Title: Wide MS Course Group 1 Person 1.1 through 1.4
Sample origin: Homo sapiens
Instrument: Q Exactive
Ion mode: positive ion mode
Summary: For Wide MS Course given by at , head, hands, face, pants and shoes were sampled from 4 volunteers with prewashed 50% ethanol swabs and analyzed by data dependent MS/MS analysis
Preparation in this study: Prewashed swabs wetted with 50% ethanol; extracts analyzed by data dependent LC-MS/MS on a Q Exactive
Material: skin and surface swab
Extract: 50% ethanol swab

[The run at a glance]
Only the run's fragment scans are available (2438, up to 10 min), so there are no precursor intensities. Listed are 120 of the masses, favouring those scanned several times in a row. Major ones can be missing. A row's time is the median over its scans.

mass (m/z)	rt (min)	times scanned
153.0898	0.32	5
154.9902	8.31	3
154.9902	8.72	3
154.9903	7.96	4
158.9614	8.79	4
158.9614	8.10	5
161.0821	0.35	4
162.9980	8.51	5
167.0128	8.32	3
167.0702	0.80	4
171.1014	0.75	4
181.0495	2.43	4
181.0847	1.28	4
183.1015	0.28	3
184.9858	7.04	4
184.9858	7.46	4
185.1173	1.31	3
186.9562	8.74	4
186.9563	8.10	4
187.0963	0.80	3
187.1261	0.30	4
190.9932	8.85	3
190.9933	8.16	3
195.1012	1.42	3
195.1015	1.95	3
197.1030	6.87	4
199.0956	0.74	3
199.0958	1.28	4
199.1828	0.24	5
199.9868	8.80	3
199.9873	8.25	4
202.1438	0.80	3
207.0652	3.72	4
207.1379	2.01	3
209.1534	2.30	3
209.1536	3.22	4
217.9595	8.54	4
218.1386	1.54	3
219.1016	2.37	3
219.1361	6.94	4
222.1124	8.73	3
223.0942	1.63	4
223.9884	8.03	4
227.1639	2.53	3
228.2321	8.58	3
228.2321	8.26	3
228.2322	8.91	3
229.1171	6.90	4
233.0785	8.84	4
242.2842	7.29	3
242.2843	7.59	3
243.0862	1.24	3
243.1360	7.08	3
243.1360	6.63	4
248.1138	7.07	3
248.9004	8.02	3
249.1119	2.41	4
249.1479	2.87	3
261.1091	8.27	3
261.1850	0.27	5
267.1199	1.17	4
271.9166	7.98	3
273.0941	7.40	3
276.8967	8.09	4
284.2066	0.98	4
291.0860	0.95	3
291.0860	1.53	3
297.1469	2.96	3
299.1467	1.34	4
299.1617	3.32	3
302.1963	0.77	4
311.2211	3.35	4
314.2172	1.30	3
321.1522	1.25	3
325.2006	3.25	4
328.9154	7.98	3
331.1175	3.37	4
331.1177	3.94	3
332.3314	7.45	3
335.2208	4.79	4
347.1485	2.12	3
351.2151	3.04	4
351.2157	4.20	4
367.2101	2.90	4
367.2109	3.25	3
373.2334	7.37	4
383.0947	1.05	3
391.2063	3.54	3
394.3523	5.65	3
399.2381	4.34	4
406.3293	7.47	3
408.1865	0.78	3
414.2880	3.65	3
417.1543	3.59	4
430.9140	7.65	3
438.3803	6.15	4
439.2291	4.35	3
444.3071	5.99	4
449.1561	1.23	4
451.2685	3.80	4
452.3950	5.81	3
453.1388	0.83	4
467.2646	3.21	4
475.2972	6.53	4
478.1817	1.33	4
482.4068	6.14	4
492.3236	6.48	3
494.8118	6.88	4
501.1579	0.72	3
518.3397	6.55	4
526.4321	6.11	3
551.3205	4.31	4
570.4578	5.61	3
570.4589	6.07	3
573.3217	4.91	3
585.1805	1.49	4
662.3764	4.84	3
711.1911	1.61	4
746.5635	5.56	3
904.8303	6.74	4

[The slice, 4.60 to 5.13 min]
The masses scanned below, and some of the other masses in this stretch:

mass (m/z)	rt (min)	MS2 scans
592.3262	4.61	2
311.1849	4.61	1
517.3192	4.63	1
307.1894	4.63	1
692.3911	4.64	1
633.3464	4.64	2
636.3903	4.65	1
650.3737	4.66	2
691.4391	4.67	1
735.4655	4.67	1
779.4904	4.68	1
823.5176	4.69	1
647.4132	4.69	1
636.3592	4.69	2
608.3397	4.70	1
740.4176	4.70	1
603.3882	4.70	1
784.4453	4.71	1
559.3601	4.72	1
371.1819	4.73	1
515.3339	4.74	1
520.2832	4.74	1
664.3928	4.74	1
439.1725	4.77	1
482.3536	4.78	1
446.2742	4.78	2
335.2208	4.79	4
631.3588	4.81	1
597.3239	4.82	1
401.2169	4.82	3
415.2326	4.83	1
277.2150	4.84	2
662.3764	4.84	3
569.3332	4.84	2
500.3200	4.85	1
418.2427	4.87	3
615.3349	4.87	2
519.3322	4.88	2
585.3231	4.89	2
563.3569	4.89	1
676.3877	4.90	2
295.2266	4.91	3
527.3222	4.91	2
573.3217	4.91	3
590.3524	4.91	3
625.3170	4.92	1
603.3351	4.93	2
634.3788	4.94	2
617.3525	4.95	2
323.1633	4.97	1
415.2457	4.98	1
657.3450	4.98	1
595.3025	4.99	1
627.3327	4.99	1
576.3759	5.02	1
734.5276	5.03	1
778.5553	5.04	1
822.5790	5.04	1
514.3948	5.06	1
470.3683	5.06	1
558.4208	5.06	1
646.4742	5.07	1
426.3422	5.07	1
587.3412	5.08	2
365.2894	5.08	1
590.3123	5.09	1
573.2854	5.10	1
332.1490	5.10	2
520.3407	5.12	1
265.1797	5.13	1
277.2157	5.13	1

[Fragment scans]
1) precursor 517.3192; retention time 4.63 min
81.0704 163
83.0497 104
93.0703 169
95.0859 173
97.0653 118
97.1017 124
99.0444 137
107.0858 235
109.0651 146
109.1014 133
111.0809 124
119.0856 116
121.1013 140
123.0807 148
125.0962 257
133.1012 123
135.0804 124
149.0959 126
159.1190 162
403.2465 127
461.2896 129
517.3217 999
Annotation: Formula candidates: C27H49O7S+ 0.78. If right, neutral C27H48O7S, [M+H]+. If C27H49O7S+: fragment formulas: 403.2465 C24H35O5+, 149.0959 C10H13O+, 133.1012 C10H13+, 121.1013 C9H13+, 119.0856 C9H11+, 111.0809 C7H11O+, 109.1014 C8H13+, 109.0651 C7H9O+, 107.0858 C8H11+, 99.0444 C5H7O2+, 97.1017 C7H13+, 97.0653 C6H9O+, 95.0859 C7H11+, 93.0703 C7H9+, 83.0497 C5H7O+, 81.0704 C6H9+. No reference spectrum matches.

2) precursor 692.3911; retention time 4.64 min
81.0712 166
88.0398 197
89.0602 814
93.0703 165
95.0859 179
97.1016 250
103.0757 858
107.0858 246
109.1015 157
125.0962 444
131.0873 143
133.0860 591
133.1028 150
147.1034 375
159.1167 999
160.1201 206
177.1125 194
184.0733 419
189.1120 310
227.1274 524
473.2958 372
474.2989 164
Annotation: Low-mass fragments fit 159.1167 C12H15+, 133.0860 C6H13O3+, 109.1015 C8H13+, 107.0858 C8H11+, 103.0757 C5H11O2+, 97.1016 C7H13+, 95.0859 C7H11+, 93.0703 C7H9+, 89.0602 C4H9O2+, 88.0398 C3H6NO2+. Often a marker: 133.0860 (polyethylene glycol unit), 89.0602 (polyethylene glycol unit); isomers are possible. No confident formula. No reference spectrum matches.

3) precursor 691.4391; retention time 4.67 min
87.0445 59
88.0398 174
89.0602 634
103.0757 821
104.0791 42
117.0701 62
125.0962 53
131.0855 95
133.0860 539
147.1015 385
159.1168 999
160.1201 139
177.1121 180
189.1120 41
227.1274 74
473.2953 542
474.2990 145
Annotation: Low-mass fragments fit 159.1168 C12H15+, 133.0860 C6H13O3+, 131.0855 C10H11+, 117.0701 C9H9+, 103.0757 C5H11O2+, 89.0602 C4H9O2+, 88.0398 C3H6NO2+, 87.0445 C4H7O2+. Often a marker: 133.0860 (polyethylene glycol unit), 89.0602 (polyethylene glycol unit); isomers are possible. No confident formula. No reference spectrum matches.

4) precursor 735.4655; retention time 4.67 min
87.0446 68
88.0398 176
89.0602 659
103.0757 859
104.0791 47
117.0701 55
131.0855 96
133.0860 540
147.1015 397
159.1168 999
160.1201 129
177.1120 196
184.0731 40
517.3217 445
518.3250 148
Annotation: Low-mass fragments fit 159.1168 C12H15+, 133.0860 C6H13O3+, 131.0855 C10H11+, 117.0701 C9H9+, 103.0757 C5H11O2+, 89.0602 C4H9O2+, 88.0398 C3H6NO2+, 87.0446 C4H7O2+. Often a marker: 133.0860 (polyethylene glycol unit), 89.0602 (polyethylene glycol unit); isomers are possible. No confident formula. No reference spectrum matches.

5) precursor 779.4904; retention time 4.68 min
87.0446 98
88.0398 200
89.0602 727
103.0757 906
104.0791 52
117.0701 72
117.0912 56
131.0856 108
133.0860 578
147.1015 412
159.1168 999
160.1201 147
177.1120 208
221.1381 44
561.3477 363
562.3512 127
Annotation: Low-mass fragments fit 159.1168 C12H15+, 133.0860 C6H13O3+, 131.0856 C10H11+, 117.0912 C6H13O2+, 117.0701 C9H9+, 103.0757 C5H11O2+, 89.0602 C4H9O2+, 88.0398 C3H6NO2+, 87.0446 C4H7O2+. Often a marker: 133.0860 (polyethylene glycol unit), 89.0602 (polyethylene glycol unit); isomers are possible. No confident formula. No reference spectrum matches.

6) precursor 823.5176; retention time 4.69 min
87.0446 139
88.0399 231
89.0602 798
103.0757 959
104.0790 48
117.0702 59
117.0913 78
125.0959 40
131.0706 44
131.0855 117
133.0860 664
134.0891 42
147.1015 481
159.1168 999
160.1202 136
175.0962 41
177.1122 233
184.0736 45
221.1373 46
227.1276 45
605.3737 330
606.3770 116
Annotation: Low-mass fragments fit 159.1168 C12H15+, 133.0860 C6H13O3+, 131.0855 C10H11+, 117.0913 C6H13O2+, 117.0702 C9H9+, 103.0757 C5H11O2+, 89.0602 C4H9O2+, 88.0399 C3H6NO2+, 87.0446 C4H7O2+. Often a marker: 133.0860 (polyethylene glycol unit), 89.0602 (polyethylene glycol unit); isomers are possible. No confident formula. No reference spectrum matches.

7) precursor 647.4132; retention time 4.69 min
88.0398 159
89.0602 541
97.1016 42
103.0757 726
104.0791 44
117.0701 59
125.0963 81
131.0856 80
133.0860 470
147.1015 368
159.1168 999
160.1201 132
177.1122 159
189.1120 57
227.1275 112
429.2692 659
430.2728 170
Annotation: Low-mass fragments fit 159.1168 C12H15+, 133.0860 C6H13O3+, 131.0856 C10H11+, 117.0701 C9H9+, 103.0757 C5H11O2+, 89.0602 C4H9O2+, 88.0398 C3H6NO2+. Often a marker: 133.0860 (polyethylene glycol unit), 89.0602 (polyethylene glycol unit); isomers are possible. No confident formula. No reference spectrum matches.

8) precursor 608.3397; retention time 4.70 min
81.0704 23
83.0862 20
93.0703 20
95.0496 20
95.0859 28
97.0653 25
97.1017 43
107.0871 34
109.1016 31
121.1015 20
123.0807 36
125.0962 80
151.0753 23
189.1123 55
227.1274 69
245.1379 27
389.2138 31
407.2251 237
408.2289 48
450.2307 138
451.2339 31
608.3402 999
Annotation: Low-mass fragments fit 121.1015 C9H13+, 109.1016 C8H13+, 97.1017 C7H13+, 97.0653 C6H9O+, 95.0859 C7H11+, 95.0496 C6H7O+, 93.0703 C7H9+, 83.0862 C6H11+, 81.0704 C6H9+. Formula candidates: C36H50NO5S+ 0.44. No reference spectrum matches.

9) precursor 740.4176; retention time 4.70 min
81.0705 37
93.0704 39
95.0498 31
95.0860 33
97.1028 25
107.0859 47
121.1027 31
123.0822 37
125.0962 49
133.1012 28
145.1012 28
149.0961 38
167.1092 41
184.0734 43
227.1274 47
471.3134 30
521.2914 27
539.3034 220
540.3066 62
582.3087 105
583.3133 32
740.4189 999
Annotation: Low-mass fragments fit 145.1012 C11H13+, 133.1012 C10H13+, 107.0859 C8H11+, 95.0860 C7H11+, 95.0498 C6H7O+, 93.0704 C7H9+, 81.0705 C6H9+. No confident formula. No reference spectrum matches.

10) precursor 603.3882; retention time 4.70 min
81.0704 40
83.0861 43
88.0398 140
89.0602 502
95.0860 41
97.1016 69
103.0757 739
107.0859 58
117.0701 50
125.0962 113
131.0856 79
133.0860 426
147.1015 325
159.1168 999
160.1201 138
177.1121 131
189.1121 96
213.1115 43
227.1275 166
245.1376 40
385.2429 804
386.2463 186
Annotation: Low-mass fragments fit 159.1168 C12H15+, 133.0860 C6H13O3+, 131.0856 C10H11+, 107.0859 C8H11+, 103.0757 C5H11O2+, 97.1016 C7H13+, 89.0602 C4H9O2+, 88.0398 C3H6NO2+. Often a marker: 133.0860 (polyethylene glycol unit), 89.0602 (polyethylene glycol unit); isomers are possible. No confident formula. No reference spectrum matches.

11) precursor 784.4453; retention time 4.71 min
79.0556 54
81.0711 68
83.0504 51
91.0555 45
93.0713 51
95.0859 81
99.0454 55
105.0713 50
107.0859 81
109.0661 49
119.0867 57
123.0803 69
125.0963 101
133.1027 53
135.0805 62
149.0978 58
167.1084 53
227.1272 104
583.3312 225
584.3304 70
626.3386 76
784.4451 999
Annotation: Low-mass fragments fit 107.0859 C8H11+, 95.0859 C7H11+. No confident formula. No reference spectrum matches.

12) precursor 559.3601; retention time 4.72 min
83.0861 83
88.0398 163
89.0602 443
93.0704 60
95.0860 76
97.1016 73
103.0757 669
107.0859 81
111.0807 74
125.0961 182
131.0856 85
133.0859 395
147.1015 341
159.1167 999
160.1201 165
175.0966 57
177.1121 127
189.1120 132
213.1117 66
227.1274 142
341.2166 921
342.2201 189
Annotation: Low-mass fragments fit 159.1167 C12H15+, 131.0856 C10H11+, 111.0807 C7H11O+, 107.0859 C8H11+, 103.0757 C5H11O2+, 97.1016 C7H13+, 95.0860 C7H11+, 93.0704 C7H9+, 89.0602 C4H9O2+, 88.0398 C3H6NO2+, 83.0861 C6H11+. Often a marker: 89.0602 (polyethylene glycol unit); isomers are possible. Formula candidates: C28H51N2O9+ 0.09. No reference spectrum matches.

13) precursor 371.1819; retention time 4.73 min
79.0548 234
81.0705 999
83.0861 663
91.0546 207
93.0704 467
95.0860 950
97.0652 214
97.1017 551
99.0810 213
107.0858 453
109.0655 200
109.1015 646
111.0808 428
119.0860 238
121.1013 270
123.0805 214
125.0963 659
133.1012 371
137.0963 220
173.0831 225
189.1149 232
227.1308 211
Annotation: Ion formula probably C20H28NaO5+.
Fragment ions: m/z 79.0548 C6H7+; m/z 81.0705 C6H9+; m/z 83.0861 C6H11+; m/z 91.0546 C7H7+; m/z 93.0704 C7H9+; m/z 95.0860 C7H11+; m/z 97.0652 C6H9O+; m/z 97.1017 C7H13+; m/z 99.0810 C6H11O+; m/z 107.0858 C8H11+; m/z 109.0655 C7H9O+; m/z 109.1015 C8H13+; m/z 111.0808 C7H11O+; m/z 119.0860 C9H11+; m/z 121.1013 C9H13+; m/z 133.1012 C10H13+; m/z 137.0963 C9H13O+

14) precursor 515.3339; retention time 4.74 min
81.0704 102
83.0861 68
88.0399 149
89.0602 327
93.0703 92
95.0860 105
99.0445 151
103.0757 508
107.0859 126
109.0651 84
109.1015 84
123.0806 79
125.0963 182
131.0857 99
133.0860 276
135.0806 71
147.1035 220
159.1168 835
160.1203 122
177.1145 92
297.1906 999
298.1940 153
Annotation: Low-mass fragments fit 159.1168 C12H15+, 133.0860 C6H13O3+, 131.0857 C10H11+, 109.1015 C8H13+, 109.0651 C7H9O+, 107.0859 C8H11+, 103.0757 C5H11O2+, 99.0445 C5H7O2+, 95.0860 C7H11+, 93.0703 C7H9+, 89.0602 C4H9O2+, 88.0399 C3H6NO2+, 83.0861 C6H11+, 81.0704 C6H9+. Often a marker: 133.0860 (polyethylene glycol unit), 89.0602 (polyethylene glycol unit); isomers are possible. No confident formula. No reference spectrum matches.

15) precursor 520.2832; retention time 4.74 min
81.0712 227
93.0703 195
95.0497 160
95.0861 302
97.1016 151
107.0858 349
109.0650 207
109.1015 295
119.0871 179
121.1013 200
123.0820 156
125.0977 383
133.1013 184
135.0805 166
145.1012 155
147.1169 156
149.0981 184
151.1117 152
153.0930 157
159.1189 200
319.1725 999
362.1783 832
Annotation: Low-mass fragments fit 147.1169 C11H15+, 145.1012 C11H13+, 133.1013 C10H13+, 121.1013 C9H13+, 109.1015 C8H13+, 109.0650 C7H9O+, 107.0858 C8H11+, 97.1016 C7H13+, 95.0861 C7H11+, 95.0497 C6H7O+, 93.0703 C7H9+. No confident formula. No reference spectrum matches.

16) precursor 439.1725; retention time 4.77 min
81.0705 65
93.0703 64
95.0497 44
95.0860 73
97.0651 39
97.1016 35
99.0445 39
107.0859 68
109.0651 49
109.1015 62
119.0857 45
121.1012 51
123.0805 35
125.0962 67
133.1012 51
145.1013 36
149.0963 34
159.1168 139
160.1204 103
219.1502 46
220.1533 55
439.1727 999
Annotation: Likely formula C20H32O8 ([M+K]+, ion C20H32KO8+). Another ion of the same compound would help confirm this.
Fragment ions: m/z 81.0705 C6H9+; m/z 93.0703 C7H9+; m/z 95.0497 C6H7O+; m/z 95.0860 C7H11+; m/z 97.0651 C6H9O+; m/z 97.1016 C7H13+; m/z 99.0445 C5H7O2+; m/z 107.0859 C8H11+; m/z 109.0651 C7H9O+; m/z 109.1015 C8H13+; m/z 119.0857 C9H11+; m/z 121.1012 C9H13+; m/z 133.1012 C10H13+; m/z 145.1013 C11H13+; m/z 149.0963 C10H13O+; m/z 159.1168 C12H15+; m/z 219.1502 C13H24K+; m/z 439.1727 C20H32KO8+ (precursor)

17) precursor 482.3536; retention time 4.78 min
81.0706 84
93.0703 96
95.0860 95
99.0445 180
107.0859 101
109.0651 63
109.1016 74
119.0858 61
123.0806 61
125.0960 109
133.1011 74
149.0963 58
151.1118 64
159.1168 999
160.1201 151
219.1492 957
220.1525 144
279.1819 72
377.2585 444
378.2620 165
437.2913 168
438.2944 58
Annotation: Low-mass fragments fit 159.1168 C12H15+, 151.1118 C10H15O+, 149.0963 C10H13O+, 133.1011 C10H13+, 119.0858 C9H11+, 109.1016 C8H13+, 109.0651 C7H9O+, 107.0859 C8H11+, 99.0445 C5H7O2+, 95.0860 C7H11+, 93.0703 C7H9+, 81.0706 C6H9+. No confident formula. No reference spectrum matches.

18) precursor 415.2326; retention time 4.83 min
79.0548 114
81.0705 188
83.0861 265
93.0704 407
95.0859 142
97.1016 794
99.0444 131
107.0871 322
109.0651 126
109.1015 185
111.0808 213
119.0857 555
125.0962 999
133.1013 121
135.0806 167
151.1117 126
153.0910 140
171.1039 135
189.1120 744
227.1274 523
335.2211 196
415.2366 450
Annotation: Likely formula C21H34O8 ([M+H]+, ion C21H35O8+).
Fragment ions: m/z 79.0548 C6H7+; m/z 81.0705 C6H9+; m/z 83.0861 C6H11+; m/z 93.0704 C7H9+; m/z 95.0859 C7H11+; m/z 97.1016 C7H13+; m/z 99.0444 C5H7O2+; m/z 109.0651 C7H9O+; m/z 109.1015 C8H13+; m/z 111.0808 C7H11O+; m/z 119.0857 C9H11+; m/z 133.1013 C10H13+; m/z 151.1117 C10H15O+; m/z 153.0910 C9H13O2+; m/z 189.1120 C9H17O4+; m/z 227.1274 C12H19O4+ loss of C9H16O4; m/z 335.2211 C20H31O4+ loss of CH4O4; m/z 415.2366 C21H35O8+ (precursor)

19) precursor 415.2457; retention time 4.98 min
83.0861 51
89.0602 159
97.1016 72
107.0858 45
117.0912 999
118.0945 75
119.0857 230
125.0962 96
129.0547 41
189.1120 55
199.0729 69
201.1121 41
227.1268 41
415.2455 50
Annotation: Low-mass fragments fit 119.0857 C9H11+, 117.0912 C6H13O2+, 97.1016 C7H13+, 89.0602 C4H9O2+, 83.0861 C6H11+. Often a marker: 89.0602 (polyethylene glycol unit); isomers are possible. Formula candidates: C18H40O8P+ 0.14; C23H36NaO5+ 0.12. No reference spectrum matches.

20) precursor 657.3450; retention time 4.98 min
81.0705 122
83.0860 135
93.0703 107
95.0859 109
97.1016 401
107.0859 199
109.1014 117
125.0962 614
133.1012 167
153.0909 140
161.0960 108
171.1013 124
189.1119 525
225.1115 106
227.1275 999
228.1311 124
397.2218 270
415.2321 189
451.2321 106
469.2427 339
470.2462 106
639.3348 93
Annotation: Low-mass fragments fit 133.1012 C10H13+, 109.1014 C8H13+, 107.0859 C8H11+, 97.1016 C7H13+, 95.0859 C7H11+, 93.0703 C7H9+, 83.0860 C6H11+, 81.0705 C6H9+. Formula candidates: C33H53O13+ 0.45; C31H54NaO13+ 0.17. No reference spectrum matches.

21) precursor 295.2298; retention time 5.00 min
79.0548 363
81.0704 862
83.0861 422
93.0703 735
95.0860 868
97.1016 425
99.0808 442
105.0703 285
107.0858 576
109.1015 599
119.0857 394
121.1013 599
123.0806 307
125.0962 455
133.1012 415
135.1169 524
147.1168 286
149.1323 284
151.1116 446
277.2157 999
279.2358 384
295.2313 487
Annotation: Low-mass fragments fit 95.0860 C7H11+, 93.0703 C7H9+, 83.0861 C6H11+, 81.0704 C6H9+, 79.0548 C6H7+. No confident formula. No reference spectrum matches.

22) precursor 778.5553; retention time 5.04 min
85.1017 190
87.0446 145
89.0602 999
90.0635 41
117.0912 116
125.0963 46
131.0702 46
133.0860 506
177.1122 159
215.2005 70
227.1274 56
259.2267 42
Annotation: Likely formula C37H76O15 ([M+NH4]+, ion C37H80NO15+). This scan alone may not settle the call.
Ranked candidates for C37H76O15 [M+NH4]+: 0.27 CCCCCCCCCOCCOCCOCCOCCOCCOCCOCCOCCOCCOCCOCCOCCOCCOCCO; 0.73 not listed
Fragment ions: m/z 85.1017 C6H13+; m/z 87.0446 C4H7O2+; m/z 89.0602 C4H9O2+; m/z 117.0912 C6H13O2+; m/z 131.0702 C6H11O3+; m/z 133.0860 C6H13O3+; m/z 177.1122 C8H17O4+; m/z 215.2005 C13H27O2+; m/z 227.1274 C12H19O4+; m/z 259.2267 C15H31O3+

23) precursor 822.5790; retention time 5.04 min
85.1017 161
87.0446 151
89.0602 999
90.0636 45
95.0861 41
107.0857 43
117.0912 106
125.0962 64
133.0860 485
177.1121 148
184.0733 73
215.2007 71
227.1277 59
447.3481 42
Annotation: Likely formula C39H80O16 ([M+NH4]+, ion C39H84NO16+).
Ranked candidates for C39H80O16 [M+NH4]+: 0.34 CCCCCCCCCOCCOCCOCCOCCOCCOCCOCCOCCOCCOCCOCCOCCOCCOCCOCCO; 0.03 CCCCCCC(C)COCCOCCOCCOCCOCCOCCOCCOCCOCCOCCOCCOCCOCCOCCOCCO (in silico); 0.63 not listed
Fragment ions: m/z 85.1017 C6H13+; m/z 87.0446 C4H7O2+; m/z 89.0602 C4H9O2+; m/z 95.0861 C7H11+; m/z 107.0857 C8H11+; m/z 117.0912 C6H13O2+; m/z 133.0860 C6H13O3+; m/z 177.1121 C8H17O4+; m/z 215.2007 C13H27O2+; m/z 227.1277 C12H19O4+; m/z 447.3481 C28H47O4+

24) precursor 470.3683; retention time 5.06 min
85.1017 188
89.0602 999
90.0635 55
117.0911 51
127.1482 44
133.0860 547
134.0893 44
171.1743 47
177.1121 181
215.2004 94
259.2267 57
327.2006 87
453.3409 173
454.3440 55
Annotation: Tentatively CCCCCCCCCOCCOCCOCCOCCOCCOCCOCCO (C23H48O8, [M+NH4]+). Class: Organooxygen compounds.
Ranked candidates for C23H48O8 [M+NH4]+: 0.62 CCCCCCCCCOCCOCCOCCOCCOCCOCCOCCO; 0.38 not listed
Fragment ions: m/z 85.1017 C6H13+; m/z 89.0602 C4H9O2+; m/z 117.0911 C6H13O2+; m/z 127.1482 C9H19+; m/z 133.0860 C6H13O3+; m/z 171.1743 C11H23O+; m/z 177.1121 C8H17O4+; m/z 215.2004 C13H27O2+; m/z 327.2006 C14H31O8+ loss of C9H21N; m/z 453.3409 C23H49O8+ loss of NH3

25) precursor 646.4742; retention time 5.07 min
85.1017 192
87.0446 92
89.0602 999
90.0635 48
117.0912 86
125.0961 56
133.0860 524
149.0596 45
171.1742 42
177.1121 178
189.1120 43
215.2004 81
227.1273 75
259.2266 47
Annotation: [M+NH4]+ of C31H64O12; a weak lead is CCCCCCCCCOCCOCCOCCOCCOCCOCCOCCOCCOCCOCCOCCO or something close to it.
Ranked candidates for C31H64O12 [M+NH4]+: 0.36 CCCCCCCCCOCCOCCOCCOCCOCCOCCOCCOCCOCCOCCOCCO; 0.64 not listed
Fragment ions: m/z 85.1017 C6H13+; m/z 87.0446 C4H7O2+; m/z 89.0602 C4H9O2+; m/z 117.0912 C6H13O2+; m/z 133.0860 C6H13O3+; m/z 149.0596 C9H9O2+; m/z 171.1742 C11H23O+; m/z 177.1121 C8H17O4+; m/z 189.1120 C9H17O4+; m/z 215.2004 C13H27O2+; m/z 227.1273 C12H19O4+; m/z 259.2266 C15H31O3+

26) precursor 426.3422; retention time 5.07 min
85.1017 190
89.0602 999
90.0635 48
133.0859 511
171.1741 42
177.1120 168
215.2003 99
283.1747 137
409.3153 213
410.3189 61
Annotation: Tentatively CCCCCCCCCOCCOCCOCCOCCOCCOCCO (C21H44O7, [M+NH4]+). Class: Organooxygen compounds.
Ranked candidates for C21H44O7 [M+NH4]+: 0.66 CCCCCCCCCOCCOCCOCCOCCOCCOCCO; 0.34 not listed
Fragment ions: m/z 85.1017 C6H13+; m/z 89.0602 C4H9O2+; m/z 133.0859 C6H13O3+; m/z 171.1741 C11H23O+; m/z 177.1120 C8H17O4+; m/z 215.2003 C13H27O2+; m/z 283.1747 C12H27O7+ loss of C9H21N; m/z 409.3153 C21H45O7+ loss of NH3

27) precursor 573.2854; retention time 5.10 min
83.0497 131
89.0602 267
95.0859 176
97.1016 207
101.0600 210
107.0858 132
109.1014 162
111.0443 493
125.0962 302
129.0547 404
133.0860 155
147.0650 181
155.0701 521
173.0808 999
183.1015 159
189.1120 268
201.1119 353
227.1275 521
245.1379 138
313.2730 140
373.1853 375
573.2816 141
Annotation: Ion formula probably C30H46NaO7S+. This spectrum alone may not be enough to confirm it.
Fragment ions: m/z 83.0497 C5H7O+; m/z 95.0859 C7H11+; m/z 97.1016 C7H13+; m/z 101.0600 C5H9O2+; m/z 107.0858 C8H11+; m/z 109.1014 C8H13+; m/z 111.0443 C6H7O2+; m/z 129.0547 C6H9O3+; m/z 147.0650 C6H11O4+; m/z 155.0701 C8H11O3+; m/z 173.0808 C8H13O4+; m/z 183.1015 C10H15O3+; m/z 189.1120 C9H17O4+; m/z 201.1119 C10H17O4+; m/z 227.1275 C12H19O4+; m/z 245.1379 C12H21O5+; m/z 313.2730 C19H37O3+; m/z 373.1853 C22H29O3S+; m/z 573.2816 C30H46NaO7S+ (precursor)

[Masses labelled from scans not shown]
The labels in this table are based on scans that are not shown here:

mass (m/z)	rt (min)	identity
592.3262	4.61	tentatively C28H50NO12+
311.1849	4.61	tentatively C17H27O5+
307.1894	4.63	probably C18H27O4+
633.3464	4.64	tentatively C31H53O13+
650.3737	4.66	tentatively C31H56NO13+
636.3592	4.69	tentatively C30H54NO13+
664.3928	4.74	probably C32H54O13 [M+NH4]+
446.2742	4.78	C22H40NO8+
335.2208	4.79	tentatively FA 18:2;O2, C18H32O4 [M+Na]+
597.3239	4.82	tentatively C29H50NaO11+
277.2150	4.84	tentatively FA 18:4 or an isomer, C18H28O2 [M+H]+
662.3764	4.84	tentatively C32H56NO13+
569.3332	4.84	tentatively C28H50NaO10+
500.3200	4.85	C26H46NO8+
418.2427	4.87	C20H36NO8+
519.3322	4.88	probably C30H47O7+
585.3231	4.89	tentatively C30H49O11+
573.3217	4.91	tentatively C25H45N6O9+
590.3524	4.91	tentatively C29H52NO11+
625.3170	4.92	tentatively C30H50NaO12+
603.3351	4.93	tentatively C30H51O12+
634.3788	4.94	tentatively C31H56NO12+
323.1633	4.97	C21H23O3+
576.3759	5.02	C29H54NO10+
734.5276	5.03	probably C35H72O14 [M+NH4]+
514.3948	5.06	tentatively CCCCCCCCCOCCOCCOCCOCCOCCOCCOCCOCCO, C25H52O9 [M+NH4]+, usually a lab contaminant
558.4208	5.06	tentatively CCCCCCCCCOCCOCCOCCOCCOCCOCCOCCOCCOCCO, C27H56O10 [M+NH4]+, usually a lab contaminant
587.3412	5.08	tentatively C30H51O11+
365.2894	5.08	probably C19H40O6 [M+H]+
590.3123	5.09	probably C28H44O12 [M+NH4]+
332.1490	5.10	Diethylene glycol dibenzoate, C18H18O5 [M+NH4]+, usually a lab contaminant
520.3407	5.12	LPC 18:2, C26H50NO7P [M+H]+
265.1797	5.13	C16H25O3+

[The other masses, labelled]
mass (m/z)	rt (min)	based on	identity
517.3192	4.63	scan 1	not assigned
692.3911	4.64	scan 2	not assigned
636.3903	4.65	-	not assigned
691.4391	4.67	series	probably an ethoxylated polymer, one of a series 44.026 Da apart in neutral mass
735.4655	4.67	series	probably an ethoxylated polymer, one of a series 44.026 Da apart in neutral mass
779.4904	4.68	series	probably an ethoxylated polymer, one of a series 44.026 Da apart in neutral mass
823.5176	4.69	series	probably an ethoxylated polymer, one of a series 44.026 Da apart in neutral mass
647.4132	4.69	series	probably an ethoxylated polymer, one of a series 44.026 Da apart in neutral mass
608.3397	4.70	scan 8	not assigned
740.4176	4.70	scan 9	not assigned
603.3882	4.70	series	probably an ethoxylated polymer, one of a series 44.026 Da apart in neutral mass
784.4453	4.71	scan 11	not assigned
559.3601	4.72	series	probably an ethoxylated polymer, one of a series 44.026 Da apart in neutral mass
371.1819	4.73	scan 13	tentatively C20H28NaO5+
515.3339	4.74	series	probably an ethoxylated polymer, one of a series 44.026 Da apart in neutral mass
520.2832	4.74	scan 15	not assigned
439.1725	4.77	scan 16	probably C20H32O8 [M+K]+
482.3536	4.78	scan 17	not assigned
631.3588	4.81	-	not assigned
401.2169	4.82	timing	probably [M+H]+ of the molecule that gives 439.1725 (C20H32O8)
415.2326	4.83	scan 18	probably C21H34O8 [M+H]+
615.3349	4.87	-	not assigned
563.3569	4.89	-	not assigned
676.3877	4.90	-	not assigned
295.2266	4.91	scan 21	not assigned
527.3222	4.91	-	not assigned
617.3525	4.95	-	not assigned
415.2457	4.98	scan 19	not assigned
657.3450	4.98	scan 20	not assigned
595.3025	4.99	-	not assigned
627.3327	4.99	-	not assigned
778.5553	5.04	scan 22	probably C37H76O15 [M+NH4]+
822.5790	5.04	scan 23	probably C39H80O16 [M+NH4]+
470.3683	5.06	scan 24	tentatively CCCCCCCCCOCCOCCOCCOCCOCCOCCOCCO, C23H48O8 [M+NH4]+, usually a lab contaminant
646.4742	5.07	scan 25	tentatively CCCCCCCCCOCCOCCOCCOCCOCCOCCOCCOCCOCCOCCOCCO or an isomer, C31H64O12 [M+NH4]+, usually a lab contaminant
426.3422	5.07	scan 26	tentatively CCCCCCCCCOCCOCCOCCOCCOCCOCCO, C21H44O7 [M+NH4]+, usually a lab contaminant
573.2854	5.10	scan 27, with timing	tentatively C30H46NaO7S+, though it may just be [M+H]+ of the molecule that gives 590.3123 (C28H44O12)
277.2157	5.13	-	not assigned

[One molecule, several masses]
- At 4.77 min, 2 masses probably come from one molecule, C20H32O8: 439.1725 [M+K]+ and 401.2169 [M+H]+.